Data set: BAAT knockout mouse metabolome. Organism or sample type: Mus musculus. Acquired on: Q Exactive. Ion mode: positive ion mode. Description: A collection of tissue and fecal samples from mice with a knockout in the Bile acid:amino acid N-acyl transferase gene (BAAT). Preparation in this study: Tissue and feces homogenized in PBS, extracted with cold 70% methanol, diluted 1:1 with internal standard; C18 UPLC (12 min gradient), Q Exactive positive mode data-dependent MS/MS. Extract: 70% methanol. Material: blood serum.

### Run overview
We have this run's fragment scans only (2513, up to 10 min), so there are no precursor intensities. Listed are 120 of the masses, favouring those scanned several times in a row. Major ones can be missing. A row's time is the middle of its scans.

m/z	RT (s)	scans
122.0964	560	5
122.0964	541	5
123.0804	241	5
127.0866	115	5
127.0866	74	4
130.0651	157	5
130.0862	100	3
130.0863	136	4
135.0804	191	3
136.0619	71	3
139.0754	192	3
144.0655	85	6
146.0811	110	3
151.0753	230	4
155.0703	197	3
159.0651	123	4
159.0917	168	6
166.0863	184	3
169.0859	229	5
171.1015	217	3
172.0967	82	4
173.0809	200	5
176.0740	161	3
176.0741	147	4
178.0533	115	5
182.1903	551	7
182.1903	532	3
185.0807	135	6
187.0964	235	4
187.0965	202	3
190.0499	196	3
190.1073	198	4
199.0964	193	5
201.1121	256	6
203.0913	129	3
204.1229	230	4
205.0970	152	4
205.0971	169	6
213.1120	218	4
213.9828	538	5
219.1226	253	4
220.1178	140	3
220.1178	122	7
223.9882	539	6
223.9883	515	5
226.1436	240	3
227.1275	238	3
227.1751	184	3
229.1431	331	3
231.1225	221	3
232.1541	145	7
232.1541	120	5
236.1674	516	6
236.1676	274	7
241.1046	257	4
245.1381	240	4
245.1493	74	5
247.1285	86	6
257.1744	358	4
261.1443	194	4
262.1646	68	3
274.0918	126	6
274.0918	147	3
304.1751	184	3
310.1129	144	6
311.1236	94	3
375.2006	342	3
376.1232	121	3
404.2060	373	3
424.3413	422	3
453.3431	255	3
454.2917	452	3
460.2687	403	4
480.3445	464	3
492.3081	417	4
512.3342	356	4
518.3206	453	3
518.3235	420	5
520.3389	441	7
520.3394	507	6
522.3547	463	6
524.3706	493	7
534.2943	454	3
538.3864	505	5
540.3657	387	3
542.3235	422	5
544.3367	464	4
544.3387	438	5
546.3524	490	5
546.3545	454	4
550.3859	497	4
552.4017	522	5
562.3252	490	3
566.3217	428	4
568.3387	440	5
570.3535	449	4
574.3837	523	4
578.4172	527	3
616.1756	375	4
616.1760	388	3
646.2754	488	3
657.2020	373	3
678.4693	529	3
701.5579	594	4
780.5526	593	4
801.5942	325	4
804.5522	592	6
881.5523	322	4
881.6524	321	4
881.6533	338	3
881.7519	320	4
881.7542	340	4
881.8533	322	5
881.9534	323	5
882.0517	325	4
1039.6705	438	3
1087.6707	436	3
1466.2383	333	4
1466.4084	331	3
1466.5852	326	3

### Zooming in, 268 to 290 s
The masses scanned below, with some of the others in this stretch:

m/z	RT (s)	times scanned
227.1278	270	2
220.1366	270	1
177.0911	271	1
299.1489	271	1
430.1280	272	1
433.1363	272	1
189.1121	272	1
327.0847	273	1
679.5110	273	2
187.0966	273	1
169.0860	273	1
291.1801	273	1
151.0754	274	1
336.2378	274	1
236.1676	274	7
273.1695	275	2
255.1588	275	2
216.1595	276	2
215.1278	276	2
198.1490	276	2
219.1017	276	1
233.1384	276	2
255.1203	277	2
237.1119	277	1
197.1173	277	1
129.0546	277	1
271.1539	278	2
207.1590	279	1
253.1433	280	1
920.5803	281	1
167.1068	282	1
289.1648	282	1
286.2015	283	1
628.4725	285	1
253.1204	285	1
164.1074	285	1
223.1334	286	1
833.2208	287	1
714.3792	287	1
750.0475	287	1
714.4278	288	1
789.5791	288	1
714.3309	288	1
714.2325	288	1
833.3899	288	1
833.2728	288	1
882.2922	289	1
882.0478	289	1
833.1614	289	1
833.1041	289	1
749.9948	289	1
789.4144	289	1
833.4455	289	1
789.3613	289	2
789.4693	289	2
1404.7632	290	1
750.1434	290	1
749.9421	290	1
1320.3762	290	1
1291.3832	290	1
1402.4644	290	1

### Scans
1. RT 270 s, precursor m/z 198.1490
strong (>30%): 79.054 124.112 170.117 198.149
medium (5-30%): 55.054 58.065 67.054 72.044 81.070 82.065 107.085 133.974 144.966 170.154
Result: Composition C11H20NO2+; not identified further.
Fragment ions:
- 55.054 = C4H7+ loss of C7H13NO2
- 58.065 = C3H8N+ loss of C8H12O2
- 67.054 = C5H7+ loss of C6H13NO2
- 72.044 = C3H6NO+ loss of C8H14O
- 79.054 = C6H7+ loss of C5H13NO2
- 81.070 = C6H9+ loss of C5H11NO2
- 82.065 = C5H8N+ loss of C6H12O2
- 107.085 = C8H11+ loss of C3H9NO2
- 124.112 = C8H14N+ loss of C3H6O2
- 170.117 = C9H16NO2+ loss of C2H4
- 170.154 = C10H20NO+ loss of CO
- 198.149 = precursor

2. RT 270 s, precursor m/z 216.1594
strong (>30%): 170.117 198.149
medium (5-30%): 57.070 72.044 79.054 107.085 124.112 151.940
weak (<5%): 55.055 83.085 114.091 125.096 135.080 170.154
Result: Likely formula C11H21NO3 ([M+H]+, ion C11H22NO3+). Class: Fatty Acyls.
Chance of each structure for C11H21NO3 [M+H]+:
- 22% CN(C)C(=O)CCCCCCCC(=O)O (in silico)
- 78% none of these
Fragment ions:
- 55.055 = C4H7+ loss of C7H15NO3
- 57.070 = C4H9+ loss of C7H13NO3
- 72.044 = C3H6NO+ loss of C8H16O2
- 79.054 = C6H7+
- 107.085 = C8H11+
- 124.112 = C8H14N+ loss of C3H8O3
- 125.096 = C8H13O+ loss of C3H9NO2
- 170.117 = C9H16NO2+ loss of C2H6O
- 198.149 = C11H20NO2+ loss of H2O

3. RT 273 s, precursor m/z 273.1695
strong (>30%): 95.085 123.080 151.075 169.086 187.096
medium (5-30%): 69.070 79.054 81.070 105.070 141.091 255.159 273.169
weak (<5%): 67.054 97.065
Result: Composition C14H25O5+; not identified further.
Fragment ions:
- 67.054 = C5H7+
- 69.070 = C5H9+
- 79.054 = C6H7+ loss of C8H18O5
- 81.070 = C6H9+ loss of C8H16O5
- 95.085 = C7H11+ loss of C7H14O5
- 105.070 = C8H9+
- 123.080 = C8H11O+ loss of C6H14O4
- 141.091 = C8H13O2+ loss of C6H12O3
- 169.086 = C9H13O3+ loss of C5H12O2
- 187.096 = C9H15O4+ loss of C5H10O
- 255.159 = C14H23O4+ loss of H2O
- 273.169 = precursor

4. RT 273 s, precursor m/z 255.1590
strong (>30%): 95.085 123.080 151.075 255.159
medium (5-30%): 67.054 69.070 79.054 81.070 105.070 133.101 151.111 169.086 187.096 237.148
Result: Composition C14H23O4+; not identified further.
Fragment ions:
- 67.054 = C5H7+ loss of C9H16O4
- 69.070 = C5H9+ loss of C9H14O4
- 79.054 = C6H7+ loss of C8H16O4
- 81.070 = C6H9+ loss of C8H14O4
- 95.085 = C7H11+ loss of C7H12O4
- 105.070 = C8H9+ loss of C6H14O4
- 123.080 = C8H11O+ loss of C6H12O3
- 133.101 = C10H13+ loss of C4H10O4
- 151.075 = C9H11O2+ loss of C5H12O2
- 151.111 = C10H15O+ loss of C4H8O3
- 169.086 = C9H13O3+ loss of C5H10O
- 187.096 = C9H15O4+ loss of C5H8
- 237.148 = C14H21O3+ loss of H2O
- 255.159 = precursor

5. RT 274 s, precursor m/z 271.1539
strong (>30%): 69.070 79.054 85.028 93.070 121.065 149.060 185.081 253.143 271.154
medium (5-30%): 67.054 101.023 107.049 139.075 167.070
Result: Ion formula probably C14H23O5+.
Fragment ions:
- 67.054 = C5H7+
- 69.070 = C5H9+
- 79.054 = C6H7+ loss of C8H16O5
- 85.028 = C4H5O2+ loss of C10H18O3
- 93.070 = C7H9+ loss of C7H14O5
- 101.023 = C4H5O3+ loss of C10H18O2
- 107.049 = C7H7O+ loss of C7H16O4
- 121.065 = C8H9O+ loss of C6H14O4
- 139.075 = C8H11O2+ loss of C6H12O3
- 149.060 = C9H9O2+
- 167.070 = C9H11O3+ loss of C5H12O2
- 185.081 = C9H13O4+ loss of C5H10O
- 253.143 = C14H21O4+ loss of H2O
- 271.154 = precursor

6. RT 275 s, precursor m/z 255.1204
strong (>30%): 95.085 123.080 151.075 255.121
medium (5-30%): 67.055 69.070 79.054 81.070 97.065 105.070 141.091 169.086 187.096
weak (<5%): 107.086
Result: Tentatively 8-(3-hydroxypropoxy)-8-oxooctanoic acid, O=C(O)CCCCCCC(=O)OCCCO or a related isomer (C11H20O5, [M+Na]+). Another ion of the same compound would help confirm this.
Fragment ions:
- 67.055 = C5H7+ loss of C6H13NaO5
- 69.070 = C5H9+ loss of C6H11NaO5
- 79.054 = C6H7+
- 81.070 = C6H9+ loss of C5H11NaO5
- 95.085 = C7H11+ loss of C4H9NaO5
- 97.065 = C6H9O+ loss of C5H11NaO4
- 105.070 = C8H9+
- 107.086 = C8H11+
- 123.080 = C8H11O+
- 141.091 = C8H13O2+ loss of C3H7NaO3
- 151.075 = C9H11O2+
- 169.086 = C9H13O3+
- 187.096 = C9H15O4+ loss of C2H5NaO
- 255.121 = precursor

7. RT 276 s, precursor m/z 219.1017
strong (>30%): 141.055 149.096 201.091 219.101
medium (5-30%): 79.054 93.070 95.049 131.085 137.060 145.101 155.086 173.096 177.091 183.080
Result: Composition C13H15O3+; not identified further.
Fragment ions:
- 79.054 = C6H7+ loss of C7H8O3
- 93.070 = C7H9+ loss of C6H6O3
- 95.049 = C6H7O+ loss of C7H8O2
- 131.085 = C10H11+ loss of C3H4O3
- 137.060 = C8H9O2+ loss of C5H6O
- 141.055 = C7H9O3+ loss of C6H6
- 145.101 = C11H13+ loss of C2H2O3
- 149.096 = C10H13O+ loss of C3H2O2
- 155.086 = C12H11+ loss of CH2O2 + H2O
- 173.096 = C12H13O+ loss of CH2O2
- 177.091 = C11H13O2+ loss of C2H2O
- 183.080 = C13H11O+ loss of 2 H2O
- 201.091 = C13H13O2+ loss of H2O
- 219.101 = precursor

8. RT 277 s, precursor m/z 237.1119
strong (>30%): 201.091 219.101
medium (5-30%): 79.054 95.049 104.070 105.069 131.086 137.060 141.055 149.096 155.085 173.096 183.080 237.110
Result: Likely formula C13H16O4 ([M+H]+, ion C13H17O4+).
Fragment ions:
- 79.054 = C6H7+ loss of C7H10O4
- 95.049 = C6H7O+ loss of C7H10O3
- 105.069 = C8H9+ loss of C5H8O4
- 131.086 = C10H11+ loss of C3H6O4
- 137.060 = C8H9O2+ loss of C5H8O2
- 141.055 = C7H9O3+ loss of C6H8O
- 149.096 = C10H13O+ loss of C3H4O3
- 155.085 = C12H11+
- 173.096 = C12H13O+ loss of CH2O2 + H2O
- 183.080 = C13H11O+ loss of 3 H2O
- 201.091 = C13H13O2+ loss of 2 H2O
- 219.101 = C13H15O3+ loss of H2O
- 237.110 = precursor

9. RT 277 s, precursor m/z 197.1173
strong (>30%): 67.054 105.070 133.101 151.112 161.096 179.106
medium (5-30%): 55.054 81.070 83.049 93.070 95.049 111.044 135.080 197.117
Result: Composition C11H17O3+; not identified further.
Fragment ions:
- 55.054 = C4H7+ loss of C7H10O3
- 67.054 = C5H7+ loss of C6H10O3
- 81.070 = C6H9+ loss of C5H8O3
- 83.049 = C5H7O+ loss of C6H10O2
- 93.070 = C7H9+ loss of C4H8O3
- 95.049 = C6H7O+ loss of C5H10O2
- 105.070 = C8H9+ loss of C3H8O3
- 111.044 = C6H7O2+ loss of C5H10O
- 133.101 = C10H13+ loss of CH2O2 + H2O
- 135.080 = C9H11O+ loss of C2H6O2
- 151.112 = C10H15O+ loss of CH2O2
- 161.096 = C11H13O+ loss of 2 H2O
- 179.106 = C11H15O2+ loss of H2O
- 197.117 = precursor

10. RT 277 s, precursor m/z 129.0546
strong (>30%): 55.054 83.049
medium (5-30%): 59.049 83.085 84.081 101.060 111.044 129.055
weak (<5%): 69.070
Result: Composition C6H9O3+; not identified further. Possibly formed in the source.
Fragment ions:
- 55.054 = C4H7+ loss of C2H2O3
- 59.049 = C3H7O+ loss of C3H2O2
- 83.049 = C5H7O+ loss of CH2O2
- 101.060 = C5H9O2+ loss of CO
- 111.044 = C6H7O2+ loss of H2O
- 129.055 = precursor

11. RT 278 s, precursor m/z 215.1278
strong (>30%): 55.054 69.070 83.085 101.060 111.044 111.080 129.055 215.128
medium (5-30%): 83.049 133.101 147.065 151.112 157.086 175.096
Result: Ion formula probably C11H19O4+.
Fragment ions:
- 55.054 = C4H7+ loss of C7H12O4
- 69.070 = C5H9+ loss of C6H10O4
- 83.049 = C5H7O+ loss of C6H12O3
- 83.085 = C6H11+ loss of C5H8O4
- 101.060 = C5H9O2+ loss of C6H10O2
- 111.044 = C6H7O2+ loss of C5H12O2
- 111.080 = C7H11O+ loss of C4H8O3
- 129.055 = C6H9O3+ loss of C5H10O
- 133.101 = C10H13+
- 147.065 = C6H11O4+ loss of C5H8
- 151.112 = C10H15O+ loss of CH2O2 + H2O
- 157.086 = C8H13O3+ loss of C3H6O
- 175.096 = C8H15O4+ loss of C3H4
- 215.128 = precursor

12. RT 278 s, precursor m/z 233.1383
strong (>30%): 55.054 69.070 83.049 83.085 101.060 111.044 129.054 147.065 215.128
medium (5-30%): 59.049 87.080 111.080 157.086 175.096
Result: Elutes with scan 6, and together they fit one molecule, C11H20O5, as [M+Na]+ there and [M+H]+ here. The ion is then C11H21O5+.
Chance of each structure for C11H20O5 [M+H]+:
- 50% neopentyl glycol adipate, CC(C)(CO)COC(=O)CCCCC(=O)O
- 4% 6-(3-hydroxypentoxy)-6-oxohexanoic acid, CCC(O)CCOC(=O)CCCCC(=O)O
- 46% none of these
Fragment ions:
- 55.054 = C4H7+ loss of C7H14O5
- 59.049 = C3H7O+ loss of C8H14O4
- 69.070 = C5H9+ loss of C6H12O5
- 83.049 = C5H7O+ loss of C6H14O4
- 83.085 = C6H11+ loss of C5H10O5
- 87.080 = C5H11O+ loss of C6H10O4
- 101.060 = C5H9O2+ loss of C6H12O3
- 111.044 = C6H7O2+
- 111.080 = C7H11O+ loss of C4H10O4
- 129.054 = C6H9O3+ loss of C5H12O2
- 147.065 = C6H11O4+ loss of C5H10O
- 157.086 = C8H13O3+ loss of C3H8O2
- 175.096 = C8H15O4+ loss of C3H6O
- 215.128 = C11H19O4+ loss of H2O

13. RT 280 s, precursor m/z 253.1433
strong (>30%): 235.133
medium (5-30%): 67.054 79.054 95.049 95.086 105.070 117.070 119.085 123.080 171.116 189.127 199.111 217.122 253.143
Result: Composition C14H21O4+; not identified further.
Fragment ions:
- 67.054 = C5H7+ loss of C9H14O4
- 79.054 = C6H7+ loss of C8H14O4
- 95.049 = C6H7O+ loss of C8H14O3
- 95.086 = C7H11+ loss of C7H10O4
- 105.070 = C8H9+ loss of C6H12O4
- 117.070 = C9H9+ loss of C5H12O4
- 119.085 = C9H11+ loss of C5H10O4
- 123.080 = C8H11O+ loss of C6H10O3
- 171.116 = C13H15+
- 189.127 = C13H17O+ loss of CH2O2 + H2O
- 199.111 = C14H15O+ loss of 3 H2O
- 217.122 = C14H17O2+ loss of 2 H2O
- 235.133 = C14H19O3+ loss of H2O
- 253.143 = precursor

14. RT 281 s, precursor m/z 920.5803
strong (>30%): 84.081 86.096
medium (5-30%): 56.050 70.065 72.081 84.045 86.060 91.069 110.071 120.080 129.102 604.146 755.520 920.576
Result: By mass alone: 129.102 C6H13N2O+, 120.080 C8H10N+, 110.071 C5H8N3+, 86.096 C5H12N+, 86.060 C4H8NO+, 84.081 C5H10N+, 84.045 C4H6NO+, 72.081 C4H10N+, 70.065 C4H8N+, 56.050 C3H6N+. Possible markers: 110.071 (histidine immonium), 86.096 (leucine or isoleucine immonium), 84.081 (lysine or pipecolate immonium).

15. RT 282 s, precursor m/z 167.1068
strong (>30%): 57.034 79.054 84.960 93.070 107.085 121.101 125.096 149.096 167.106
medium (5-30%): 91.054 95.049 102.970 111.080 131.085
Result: Composition C10H15O2+; not identified further.
Fragment ions:
- 57.034 = C3H5O+ loss of C7H10O
- 79.054 = C6H7+ loss of C4H8O2
- 91.054 = C7H7+ loss of C3H8O2
- 93.070 = C7H9+ loss of C3H6O2
- 95.049 = C6H7O+ loss of C4H8O
- 107.085 = C8H11+ loss of C2H4O2
- 111.080 = C7H11O+ loss of C3H4O
- 121.101 = C9H13+ loss of CH2O2
- 125.096 = C8H13O+ loss of C2H2O
- 131.085 = C10H11+ loss of 2 H2O
- 149.096 = C10H13O+ loss of H2O
- 167.106 = precursor

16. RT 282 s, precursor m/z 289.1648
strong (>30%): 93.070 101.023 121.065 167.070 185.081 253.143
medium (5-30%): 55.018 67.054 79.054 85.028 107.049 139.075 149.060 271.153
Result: Likely formula C14H24O6 ([M+H]+, ion C14H25O6+).
Fragment ions:
- 55.018 = C3H3O+
- 67.054 = C5H7+
- 79.054 = C6H7+
- 85.028 = C4H5O2+
- 93.070 = C7H9+ loss of C7H16O6
- 101.023 = C4H5O3+ loss of C10H20O3
- 107.049 = C7H7O+
- 121.065 = C8H9O+
- 139.075 = C8H11O2+ loss of C6H14O4
- 149.060 = C9H9O2+
- 185.081 = C9H13O4+ loss of C5H12O2
- 253.143 = C14H21O4+ loss of 2 H2O
- 271.153 = C14H23O5+ loss of H2O

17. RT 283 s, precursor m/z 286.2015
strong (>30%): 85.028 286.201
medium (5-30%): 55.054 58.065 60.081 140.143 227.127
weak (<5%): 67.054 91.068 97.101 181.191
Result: acylcarnitine; CAR 8:1; C15H27NO4; [M+H]+. Double-bond position and branching are not determined.
Fragment ions:
- 55.054 = C4H7+
- 58.065 = C3H8N+
- 60.081 = C3H10N+
- 85.028 = C4H5O2+
- 140.143 = C9H18N+ loss of C6H10O4
- 227.127 = C12H19O4+ loss of C3H9N
- 286.201 = precursor

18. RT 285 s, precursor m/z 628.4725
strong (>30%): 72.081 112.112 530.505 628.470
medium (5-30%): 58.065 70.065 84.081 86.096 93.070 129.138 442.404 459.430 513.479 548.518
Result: Neutral formula C34H65N3O5S ([M+H]+); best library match Squalamine, SMILES CC(C)C(CCC(C)C1CCC2C3C(O)CC4CC(NCCCNCCCCN)CCC4(C)C3CCC12C)OS(=O)(=O)O.
Fragment ions:
- 58.065 = C3H8N+
- 72.081 = C4H10N+
- 84.081 = C5H10N+
- 93.070 = C7H9+
- 112.112 = C7H14N+
- 129.138 = C7H17N2+
- 442.404 = C30H52NO+
- 459.430 = C30H55N2O+ loss of C4H11NO4S
- 513.479 = C31H65N2OS+ loss of C3HNO4
- 530.505 = C34H64N3O+ loss of H2O4S
- 628.470 = precursor

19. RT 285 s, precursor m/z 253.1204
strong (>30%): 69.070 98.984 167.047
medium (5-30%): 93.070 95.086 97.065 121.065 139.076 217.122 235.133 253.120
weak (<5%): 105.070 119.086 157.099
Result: Ion formula probably C10H22O5P+.
Chance of each structure for C10H21O5P [M+H]+:
- 14% CC(C)(CO)COP1(=O)OCC(C)(C)CO1 (in silico)
- 7% CCC(OP1(=O)OCC(C)(C)CO1)C(C)O
- 79% none of these
Fragment ions:
- 69.070 = C5H9+ loss of C5H13O5P
- 93.070 = C7H9+
- 95.086 = C7H11+
- 97.065 = C6H9O+
- 98.984 = H4O4P+ loss of C10H18O
- 105.070 = C8H9+
- 119.086 = C9H11+
- 121.065 = C8H9O+
- 139.076 = C8H11O2+
- 167.047 = C5H12O4P+ loss of C5H10O
- 253.120 = precursor

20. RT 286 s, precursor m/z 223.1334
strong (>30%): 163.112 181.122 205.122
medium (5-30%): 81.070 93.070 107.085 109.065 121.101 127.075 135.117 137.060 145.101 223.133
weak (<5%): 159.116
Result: Likely formula C13H18O3 ([M+H]+, ion C13H19O3+).
Fragment ions:
- 81.070 = C6H9+ loss of C7H10O3
- 93.070 = C7H9+ loss of C6H10O3
- 107.085 = C8H11+ loss of C5H8O3
- 109.065 = C7H9O+ loss of C6H10O2
- 121.101 = C9H13+ loss of C4H6O3
- 127.075 = C7H11O2+ loss of C6H8O
- 135.117 = C10H15+ loss of C3H4O3
- 137.060 = C8H9O2+ loss of C5H10O
- 145.101 = C11H13+ loss of C2H6O3
- 159.116 = C12H15+ loss of CH2O2 + H2O
- 163.112 = C11H15O+ loss of C2H4O2
- 181.122 = C11H17O2+ loss of C2H2O
- 205.122 = C13H17O2+ loss of H2O
- 223.133 = precursor

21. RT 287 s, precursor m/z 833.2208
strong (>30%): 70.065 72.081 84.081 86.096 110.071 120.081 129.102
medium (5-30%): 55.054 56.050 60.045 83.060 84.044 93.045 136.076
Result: By mass alone: 136.076 C8H10NO+, 129.102 C6H13N2O+, 120.081 C8H10N+, 110.071 C5H8N3+, 93.045 C5H5N2+, 86.096 C5H12N+, 84.081 C5H10N+, 84.044 C4H6NO+, 83.060 C4H7N2+, 72.081 C4H10N+, 70.065 C4H8N+, 60.045 C2H6NO+, 56.050 C3H6N+, 55.054 C4H7+. Possible markers: 120.081 (phenylalanine immonium), 110.071 (histidine immonium), 86.096 (leucine or isoleucine immonium).

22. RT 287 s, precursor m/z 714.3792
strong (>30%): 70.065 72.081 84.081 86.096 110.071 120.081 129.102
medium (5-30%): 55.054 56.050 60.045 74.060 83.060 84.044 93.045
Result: By mass alone: 129.102 C6H13N2O+, 120.081 C8H10N+, 110.071 C5H8N3+, 93.045 C5H5N2+, 86.096 C5H12N+, 84.081 C5H10N+, 84.044 C4H6NO+, 83.060 C4H7N2+, 74.060 C3H8NO+, 72.081 C4H10N+, 70.065 C4H8N+, 60.045 C2H6NO+, 56.050 C3H6N+, 55.054 C4H7+. Possible markers: 120.081 (phenylalanine immonium), 110.071 (histidine immonium), 86.096 (leucine or isoleucine immonium).

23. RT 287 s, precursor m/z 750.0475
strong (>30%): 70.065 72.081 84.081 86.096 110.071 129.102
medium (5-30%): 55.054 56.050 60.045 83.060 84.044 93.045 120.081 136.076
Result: By mass alone: 136.076 C8H10NO+, 129.102 C6H13N2O+, 120.081 C8H10N+, 110.071 C5H8N3+, 93.045 C5H5N2+, 86.096 C5H12N+, 84.081 C5H10N+, 84.044 C4H6NO+, 83.060 C4H7N2+, 72.081 C4H10N+, 70.065 C4H8N+, 60.045 C2H6NO+, 56.050 C3H6N+, 55.054 C4H7+. Possible markers: 120.081 (phenylalanine immonium), 110.071 (histidine immonium), 86.096 (leucine or isoleucine immonium).

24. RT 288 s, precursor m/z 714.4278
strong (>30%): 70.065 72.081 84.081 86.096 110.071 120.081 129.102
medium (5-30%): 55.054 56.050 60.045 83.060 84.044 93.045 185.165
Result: Tentative formulas, best first: C34H60N5O11+ 0.44. By mass alone: 129.102 C6H13N2O+, 120.081 C8H10N+, 110.071 C5H8N3+, 93.045 C5H5N2+, 86.096 C5H12N+, 84.081 C5H10N+, 84.044 C4H6NO+, 83.060 C4H7N2+, 72.081 C4H10N+, 70.065 C4H8N+, 60.045 C2H6NO+, 56.050 C3H6N+, 55.054 C4H7+. Possible markers: 120.081 (phenylalanine immonium), 110.071 (histidine immonium), 86.096 (leucine or isoleucine immonium).

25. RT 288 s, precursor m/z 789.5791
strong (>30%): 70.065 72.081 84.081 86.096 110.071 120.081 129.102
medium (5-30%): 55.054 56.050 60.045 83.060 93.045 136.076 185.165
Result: By mass alone: 136.076 C8H10NO+, 129.102 C6H13N2O+, 120.081 C8H10N+, 110.071 C5H8N3+, 93.045 C5H5N2+, 86.096 C5H12N+, 84.081 C5H10N+, 83.060 C4H7N2+, 72.081 C4H10N+, 70.065 C4H8N+, 60.045 C2H6NO+, 56.050 C3H6N+, 55.054 C4H7+. Possible markers: 120.081 (phenylalanine immonium), 110.071 (histidine immonium), 86.096 (leucine or isoleucine immonium).

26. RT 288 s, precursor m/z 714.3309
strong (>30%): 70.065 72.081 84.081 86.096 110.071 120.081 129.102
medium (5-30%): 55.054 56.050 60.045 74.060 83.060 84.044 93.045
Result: By mass alone: 129.102 C6H13N2O+, 120.081 C8H10N+, 110.071 C5H8N3+, 93.045 C5H5N2+, 86.096 C5H12N+, 84.081 C5H10N+, 84.044 C4H6NO+, 83.060 C4H7N2+, 74.060 C3H8NO+, 72.081 C4H10N+, 70.065 C4H8N+, 60.045 C2H6NO+, 56.050 C3H6N+, 55.054 C4H7+. Possible markers: 120.081 (phenylalanine immonium), 110.071 (histidine immonium), 86.096 (leucine or isoleucine immonium).

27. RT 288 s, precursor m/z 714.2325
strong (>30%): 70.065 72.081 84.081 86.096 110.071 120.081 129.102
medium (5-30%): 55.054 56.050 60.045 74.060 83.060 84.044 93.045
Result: By mass alone: 129.102 C6H13N2O+, 120.081 C8H10N+, 110.071 C5H8N3+, 93.045 C5H5N2+, 86.096 C5H12N+, 84.081 C5H10N+, 84.044 C4H6NO+, 83.060 C4H7N2+, 74.060 C3H8NO+, 72.081 C4H10N+, 70.065 C4H8N+, 60.045 C2H6NO+, 56.050 C3H6N+, 55.054 C4H7+. Possible markers: 120.081 (phenylalanine immonium), 110.071 (histidine immonium), 86.096 (leucine or isoleucine immonium).

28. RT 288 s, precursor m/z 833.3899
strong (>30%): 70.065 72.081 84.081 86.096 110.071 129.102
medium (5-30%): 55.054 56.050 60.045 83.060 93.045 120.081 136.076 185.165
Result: By mass alone: 136.076 C8H10NO+, 129.102 C6H13N2O+, 120.081 C8H10N+, 110.071 C5H8N3+, 93.045 C5H5N2+, 86.096 C5H12N+, 84.081 C5H10N+, 83.060 C4H7N2+, 72.081 C4H10N+, 70.065 C4H8N+, 60.045 C2H6NO+, 56.050 C3H6N+, 55.054 C4H7+. Possible markers: 120.081 (phenylalanine immonium), 110.071 (histidine immonium), 86.096 (leucine or isoleucine immonium).

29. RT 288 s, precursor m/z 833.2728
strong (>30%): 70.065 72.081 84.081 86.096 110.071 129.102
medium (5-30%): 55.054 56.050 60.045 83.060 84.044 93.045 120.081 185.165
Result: By mass alone: 129.102 C6H13N2O+, 120.081 C8H10N+, 110.071 C5H8N3+, 93.045 C5H5N2+, 86.096 C5H12N+, 84.081 C5H10N+, 84.044 C4H6NO+, 83.060 C4H7N2+, 72.081 C4H10N+, 70.065 C4H8N+, 60.045 C2H6NO+, 56.050 C3H6N+, 55.054 C4H7+. Possible markers: 120.081 (phenylalanine immonium), 110.071 (histidine immonium), 86.096 (leucine or isoleucine immonium).

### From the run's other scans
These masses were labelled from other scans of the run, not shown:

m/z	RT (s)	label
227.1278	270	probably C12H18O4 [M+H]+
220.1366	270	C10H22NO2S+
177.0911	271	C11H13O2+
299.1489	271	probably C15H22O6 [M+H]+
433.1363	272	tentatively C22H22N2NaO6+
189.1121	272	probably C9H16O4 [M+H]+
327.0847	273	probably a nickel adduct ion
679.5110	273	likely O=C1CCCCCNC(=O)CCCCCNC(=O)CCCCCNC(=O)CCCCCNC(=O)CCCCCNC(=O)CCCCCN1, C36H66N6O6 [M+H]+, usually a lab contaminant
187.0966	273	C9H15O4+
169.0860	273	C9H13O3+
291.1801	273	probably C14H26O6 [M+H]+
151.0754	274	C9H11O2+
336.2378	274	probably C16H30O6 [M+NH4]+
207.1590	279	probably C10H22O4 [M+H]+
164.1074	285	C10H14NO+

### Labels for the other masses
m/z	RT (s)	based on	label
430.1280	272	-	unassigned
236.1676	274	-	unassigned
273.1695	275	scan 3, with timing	probably [M+H-H2O]+ of the molecule that gives 291.1801 (C14H26O6)
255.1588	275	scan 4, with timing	probably [M+H-2H2O]+ of the molecule that gives 291.1801 (C14H26O6)
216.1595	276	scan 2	probably C11H21NO3 [M+H]+
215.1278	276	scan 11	tentatively C11H19O4+
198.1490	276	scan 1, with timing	probably [M+H-H2O]+ of the molecule that gives 216.1595 (C11H21NO3)
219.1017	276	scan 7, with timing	probably [M+H-H2O]+ of the molecule that gives 237.1119 (C13H16O4)
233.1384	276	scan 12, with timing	probably [M+H]+ of the molecule that gives 255.1203 (tentatively 8-(3-hydroxypropoxy)-8-oxooctanoic acid or an isomer)
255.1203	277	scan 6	tentatively 8-(3-hydroxypropoxy)-8-oxooctanoic acid or an isomer, C11H20O5 [M+Na]+
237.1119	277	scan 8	probably C13H16O4 [M+H]+
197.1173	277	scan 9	C11H17O3+
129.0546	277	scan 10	C6H9O3+
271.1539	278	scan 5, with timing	probably [M+H-H2O]+ of the molecule that gives 289.1648 (C14H24O6)
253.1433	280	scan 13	C14H21O4+
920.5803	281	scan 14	unassigned
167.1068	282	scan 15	C10H15O2+
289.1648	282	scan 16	probably C14H24O6 [M+H]+
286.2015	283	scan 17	CAR 8:1, C15H27NO4 [M+H]+
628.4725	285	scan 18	putatively Squalamine, C34H65N3O5S [M+H]+
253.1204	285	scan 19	tentatively C10H22O5P+
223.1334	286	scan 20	probably C13H18O3 [M+H]+
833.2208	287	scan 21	unassigned
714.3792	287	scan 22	unassigned
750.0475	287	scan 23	unassigned
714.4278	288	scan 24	unassigned
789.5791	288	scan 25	unassigned
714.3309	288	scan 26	unassigned
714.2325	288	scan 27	unassigned
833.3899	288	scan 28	unassigned
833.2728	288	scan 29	unassigned
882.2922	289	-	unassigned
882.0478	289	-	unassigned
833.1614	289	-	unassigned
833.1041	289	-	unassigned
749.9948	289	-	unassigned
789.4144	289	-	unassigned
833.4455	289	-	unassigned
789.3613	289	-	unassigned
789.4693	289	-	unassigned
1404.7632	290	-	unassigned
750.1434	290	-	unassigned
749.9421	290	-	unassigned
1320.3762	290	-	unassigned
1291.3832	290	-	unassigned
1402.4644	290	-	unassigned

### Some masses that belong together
- At 273 s, 3 masses probably come from one molecule, C14H26O6: 291.1801 [M+H]+, 273.1695 [M+H-H2O]+ and 255.1588 [M+H-2H2O]+.
- At 276 s, 2 masses probably come from one molecule, C11H21NO3: 216.1595 [M+H]+ and 198.1490 [M+H-H2O]+.
- At 277 s, 2 masses probably come from one molecule, tentatively 8-(3-hydroxypropoxy)-8-oxooctanoic acid or an isomer (C11H20O5): 255.1203 [M+Na]+ and 233.1384 [M+H]+.
- At 277 s, 2 masses probably come from one molecule, C13H16O4: 237.1119 [M+H]+ and 219.1017 [M+H-H2O]+.
- At 282 s, 2 masses probably come from one molecule, C14H24O6: 289.1648 [M+H]+ and 271.1539 [M+H-H2O]+.